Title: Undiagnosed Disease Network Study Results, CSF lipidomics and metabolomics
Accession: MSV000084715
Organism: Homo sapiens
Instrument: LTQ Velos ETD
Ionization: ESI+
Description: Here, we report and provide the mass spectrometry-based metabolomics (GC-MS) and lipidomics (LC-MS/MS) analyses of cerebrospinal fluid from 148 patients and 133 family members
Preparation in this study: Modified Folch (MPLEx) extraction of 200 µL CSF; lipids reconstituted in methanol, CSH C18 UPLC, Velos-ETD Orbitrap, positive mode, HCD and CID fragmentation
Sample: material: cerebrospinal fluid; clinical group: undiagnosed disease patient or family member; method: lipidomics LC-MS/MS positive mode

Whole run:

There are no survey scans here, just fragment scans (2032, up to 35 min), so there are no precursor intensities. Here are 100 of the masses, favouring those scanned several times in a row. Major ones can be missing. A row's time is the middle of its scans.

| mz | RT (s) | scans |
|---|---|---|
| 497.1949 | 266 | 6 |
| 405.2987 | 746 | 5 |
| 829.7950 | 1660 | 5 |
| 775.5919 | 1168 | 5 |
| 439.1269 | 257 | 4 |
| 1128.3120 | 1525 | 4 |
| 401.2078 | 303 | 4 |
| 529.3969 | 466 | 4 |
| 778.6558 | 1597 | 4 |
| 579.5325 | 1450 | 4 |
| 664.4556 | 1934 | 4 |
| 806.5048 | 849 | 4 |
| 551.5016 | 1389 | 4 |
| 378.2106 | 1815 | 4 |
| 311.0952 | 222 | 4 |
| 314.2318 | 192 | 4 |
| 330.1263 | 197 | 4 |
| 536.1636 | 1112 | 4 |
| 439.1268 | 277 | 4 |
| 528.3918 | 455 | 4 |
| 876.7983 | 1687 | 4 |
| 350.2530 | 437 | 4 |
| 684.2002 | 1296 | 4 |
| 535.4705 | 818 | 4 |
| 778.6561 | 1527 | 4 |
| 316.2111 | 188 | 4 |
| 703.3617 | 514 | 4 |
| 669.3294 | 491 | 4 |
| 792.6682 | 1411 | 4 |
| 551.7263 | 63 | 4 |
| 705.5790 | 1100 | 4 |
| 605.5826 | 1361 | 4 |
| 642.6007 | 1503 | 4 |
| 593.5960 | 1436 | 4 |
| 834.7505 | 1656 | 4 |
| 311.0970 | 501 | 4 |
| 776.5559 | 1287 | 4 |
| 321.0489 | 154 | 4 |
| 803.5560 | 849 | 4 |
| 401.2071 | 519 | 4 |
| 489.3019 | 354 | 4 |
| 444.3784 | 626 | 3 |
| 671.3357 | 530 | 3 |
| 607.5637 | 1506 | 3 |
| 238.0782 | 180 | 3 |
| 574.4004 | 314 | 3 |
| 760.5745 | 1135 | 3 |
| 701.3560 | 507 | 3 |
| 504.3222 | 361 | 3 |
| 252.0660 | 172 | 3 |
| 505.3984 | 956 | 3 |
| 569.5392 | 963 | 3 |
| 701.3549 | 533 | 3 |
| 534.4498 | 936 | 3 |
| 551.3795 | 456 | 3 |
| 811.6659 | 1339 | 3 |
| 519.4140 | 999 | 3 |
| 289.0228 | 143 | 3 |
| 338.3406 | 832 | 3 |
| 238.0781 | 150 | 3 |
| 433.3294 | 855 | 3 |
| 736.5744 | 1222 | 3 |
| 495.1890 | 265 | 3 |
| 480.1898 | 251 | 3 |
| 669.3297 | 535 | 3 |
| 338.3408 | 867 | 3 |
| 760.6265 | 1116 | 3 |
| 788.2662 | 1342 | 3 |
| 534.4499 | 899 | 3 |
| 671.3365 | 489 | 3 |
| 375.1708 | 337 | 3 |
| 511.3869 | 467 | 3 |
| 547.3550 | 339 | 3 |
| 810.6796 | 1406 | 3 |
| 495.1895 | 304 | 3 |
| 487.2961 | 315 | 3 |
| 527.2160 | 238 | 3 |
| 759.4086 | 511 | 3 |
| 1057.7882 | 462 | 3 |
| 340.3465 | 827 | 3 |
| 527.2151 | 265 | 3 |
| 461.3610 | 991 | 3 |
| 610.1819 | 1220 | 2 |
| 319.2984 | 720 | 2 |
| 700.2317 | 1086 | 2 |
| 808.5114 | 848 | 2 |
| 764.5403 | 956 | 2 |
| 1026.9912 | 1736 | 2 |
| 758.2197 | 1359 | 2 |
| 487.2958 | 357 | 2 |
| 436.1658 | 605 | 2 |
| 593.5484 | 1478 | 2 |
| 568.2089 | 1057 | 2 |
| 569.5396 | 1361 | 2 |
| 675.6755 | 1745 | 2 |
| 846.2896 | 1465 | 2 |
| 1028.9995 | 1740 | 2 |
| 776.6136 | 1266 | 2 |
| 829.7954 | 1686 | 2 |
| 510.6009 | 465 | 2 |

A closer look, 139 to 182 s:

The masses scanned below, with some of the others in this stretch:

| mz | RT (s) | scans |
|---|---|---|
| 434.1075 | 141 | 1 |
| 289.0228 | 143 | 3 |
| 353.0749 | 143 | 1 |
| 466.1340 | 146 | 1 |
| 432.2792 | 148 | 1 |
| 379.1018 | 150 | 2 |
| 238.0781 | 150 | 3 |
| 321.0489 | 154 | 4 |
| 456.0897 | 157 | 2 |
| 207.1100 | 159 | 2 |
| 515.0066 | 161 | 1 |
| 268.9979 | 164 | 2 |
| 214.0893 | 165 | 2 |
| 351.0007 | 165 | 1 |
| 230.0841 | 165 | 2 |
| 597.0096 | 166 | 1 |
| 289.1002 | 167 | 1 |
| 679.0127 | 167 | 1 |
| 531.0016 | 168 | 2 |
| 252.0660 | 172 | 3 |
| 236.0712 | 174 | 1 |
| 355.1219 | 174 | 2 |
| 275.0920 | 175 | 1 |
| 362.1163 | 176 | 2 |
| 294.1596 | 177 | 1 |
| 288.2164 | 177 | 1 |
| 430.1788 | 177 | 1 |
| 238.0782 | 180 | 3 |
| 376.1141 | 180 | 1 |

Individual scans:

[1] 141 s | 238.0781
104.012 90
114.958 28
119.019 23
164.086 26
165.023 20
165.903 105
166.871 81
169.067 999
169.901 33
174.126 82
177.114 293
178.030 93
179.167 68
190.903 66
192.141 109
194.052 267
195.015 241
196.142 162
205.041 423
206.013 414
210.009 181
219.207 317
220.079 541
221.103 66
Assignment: The ion is C11H10F2N3O+. A better scan would help confirm this. Much of the strong signal is not assigned to this ion.

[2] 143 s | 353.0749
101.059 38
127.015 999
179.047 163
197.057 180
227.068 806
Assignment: C9H23O10P2+; most likely C9H22O10P2 as [M+H]+. No structure assigned.
Annotated peaks: 127.015: C2H8O4P+; 179.047: C6H12O4P+; 197.057: C6H14O5P+; 227.068: C7H16O6P+
Chance of each structure for C9H22O10P2 [M+H]+: COP(=O)(OC)OCC(CO)(CO)COP(=O)(OC)OC (in silico) 0.18; none of these 0.82

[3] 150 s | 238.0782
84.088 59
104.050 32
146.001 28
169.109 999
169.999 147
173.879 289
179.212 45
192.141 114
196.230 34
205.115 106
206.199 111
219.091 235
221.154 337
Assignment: Best ion formula, uncertain: C11H10F2N3O+. A better scan would help confirm this. Much of the strong signal is not assigned to this ion.

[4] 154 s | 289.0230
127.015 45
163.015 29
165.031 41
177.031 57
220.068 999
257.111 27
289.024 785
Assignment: The ion is C7H15O8P2+. A better scan would help confirm this.

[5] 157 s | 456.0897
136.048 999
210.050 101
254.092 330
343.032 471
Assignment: Candidate ion formulas, none certain: C14H22N3O12S+, score 0.31. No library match.

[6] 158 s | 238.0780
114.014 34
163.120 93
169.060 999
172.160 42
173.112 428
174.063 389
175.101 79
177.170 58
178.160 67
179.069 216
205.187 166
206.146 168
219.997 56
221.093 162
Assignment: Mass differences fit CH2O2 + H2O to 174.063. By mass alone: 169.060 C7H9N2O3+. No confident formula. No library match.

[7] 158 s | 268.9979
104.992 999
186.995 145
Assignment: Probably not a sample metabolite as such: salt cluster ion, C6H9O6Na4+. A better scan would help confirm this.

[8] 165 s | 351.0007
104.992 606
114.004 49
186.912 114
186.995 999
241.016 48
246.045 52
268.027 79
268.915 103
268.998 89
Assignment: Probably not a sample metabolite as such: salt cluster ion, C8H12O8Na5+.

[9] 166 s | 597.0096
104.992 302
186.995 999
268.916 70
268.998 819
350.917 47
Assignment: Probably not a sample metabolite as such: salt cluster ion, C14H21O14Na8+.

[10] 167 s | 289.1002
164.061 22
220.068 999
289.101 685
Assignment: C13H11F2N6+; most likely C13H10F2N6 as [M+H]+. No structure assigned.
Annotated peaks: 220.068: C11H8F2N3+ (loss of C2H3N3); 289.101: C13H11F2N6+ precursor

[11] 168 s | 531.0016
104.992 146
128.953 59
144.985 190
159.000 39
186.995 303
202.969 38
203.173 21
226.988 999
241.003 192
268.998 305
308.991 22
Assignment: Likely inorganic or metal-containing ion. A better scan would help confirm this.

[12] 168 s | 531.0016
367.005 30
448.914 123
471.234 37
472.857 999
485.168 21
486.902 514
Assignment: Likely inorganic or metal-containing ion. A better scan would help confirm this.

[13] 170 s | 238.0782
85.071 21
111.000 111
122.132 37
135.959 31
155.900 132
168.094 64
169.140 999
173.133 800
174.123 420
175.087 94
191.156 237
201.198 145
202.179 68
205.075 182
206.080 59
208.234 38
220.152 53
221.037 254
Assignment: The ion is C11H10F2N3O+. A better scan would help confirm this. Much of the strong signal is not assigned to this ion.

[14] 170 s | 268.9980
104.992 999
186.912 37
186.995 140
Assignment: Probably not a sample metabolite as such: salt cluster ion, C6H9O6Na4+. A better scan would help confirm this.

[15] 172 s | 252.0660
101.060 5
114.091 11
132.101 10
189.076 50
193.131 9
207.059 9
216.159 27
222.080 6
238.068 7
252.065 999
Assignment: By mass alone: 114.091 C6H12NO+, 101.060 C5H9O2+. No confident formula. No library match.

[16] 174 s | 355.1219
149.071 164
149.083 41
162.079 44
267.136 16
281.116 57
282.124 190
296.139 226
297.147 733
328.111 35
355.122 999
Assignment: Best ion formula, uncertain: C18H19N4O2S+.
Annotated peaks: 149.071: C8H9N2O+; 282.124: C16H16N3O2+ (loss of C2H3NS); 296.139: C17H18N3O2+ (loss of CHNS); 297.147: C17H19N3O2+•; 328.111: C17H18N3O2S+ (loss of HCN); 355.122: C18H19N4O2S+ precursor

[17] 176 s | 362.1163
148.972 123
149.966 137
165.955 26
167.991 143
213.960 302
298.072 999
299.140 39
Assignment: The ion is C17H20N3O4S+. A better scan would help confirm this. Much of the strong signal is not assigned to this ion.

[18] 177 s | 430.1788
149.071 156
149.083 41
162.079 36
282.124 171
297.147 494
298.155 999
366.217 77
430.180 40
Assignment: Candidate ion formulas, none certain: C22H28N3O4S+, score 0.25. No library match.

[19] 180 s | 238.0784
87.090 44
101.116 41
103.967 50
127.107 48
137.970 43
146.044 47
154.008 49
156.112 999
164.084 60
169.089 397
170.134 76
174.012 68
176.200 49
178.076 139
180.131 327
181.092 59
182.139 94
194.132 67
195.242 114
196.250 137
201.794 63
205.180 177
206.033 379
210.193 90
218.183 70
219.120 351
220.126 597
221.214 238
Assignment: Best ion formula, uncertain: C11H10F2N3O+. A better scan would help confirm this. Much of the strong signal is not assigned to this ion.

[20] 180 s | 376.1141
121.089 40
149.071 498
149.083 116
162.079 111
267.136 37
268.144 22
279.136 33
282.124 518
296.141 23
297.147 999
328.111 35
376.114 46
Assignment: Candidate ion formulas, none certain: C18H22N3O2S2+, score 0.29. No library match.

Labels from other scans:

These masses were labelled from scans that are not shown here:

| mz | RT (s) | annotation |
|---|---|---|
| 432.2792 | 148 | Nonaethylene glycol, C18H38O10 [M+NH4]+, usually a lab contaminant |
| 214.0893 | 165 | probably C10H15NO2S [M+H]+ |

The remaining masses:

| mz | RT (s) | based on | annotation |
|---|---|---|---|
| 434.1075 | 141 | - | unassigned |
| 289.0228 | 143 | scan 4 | probably C7H15O8P2+ |
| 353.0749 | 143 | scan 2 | probably C9H22O10P2 [M+H]+ |
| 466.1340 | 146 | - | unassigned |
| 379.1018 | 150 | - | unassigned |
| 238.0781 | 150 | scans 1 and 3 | probably C11H10F2N3O+ (the spectrum may be mixed) |
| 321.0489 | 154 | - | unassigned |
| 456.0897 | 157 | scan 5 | unassigned |
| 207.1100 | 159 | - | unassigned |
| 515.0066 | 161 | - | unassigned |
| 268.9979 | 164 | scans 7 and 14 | probably a salt cluster ion |
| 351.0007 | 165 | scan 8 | probably a salt cluster ion |
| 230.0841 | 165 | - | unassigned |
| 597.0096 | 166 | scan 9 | probably a salt cluster ion |
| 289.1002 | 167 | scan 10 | probably C13H10F2N6 [M+H]+ |
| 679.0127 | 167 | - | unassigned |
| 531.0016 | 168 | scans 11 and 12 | probably an inorganic or metal-containing ion |
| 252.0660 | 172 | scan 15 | unassigned |
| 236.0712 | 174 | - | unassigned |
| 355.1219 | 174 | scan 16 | tentatively C18H19N4O2S+ |
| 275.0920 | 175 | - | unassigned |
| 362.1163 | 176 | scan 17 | probably C17H20N3O4S+ (the spectrum may be mixed) |
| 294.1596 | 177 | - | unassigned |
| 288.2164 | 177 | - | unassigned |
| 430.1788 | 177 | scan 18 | unassigned |
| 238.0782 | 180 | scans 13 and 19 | probably C11H10F2N3O+ (the spectrum may be mixed) |
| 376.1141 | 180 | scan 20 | unassigned |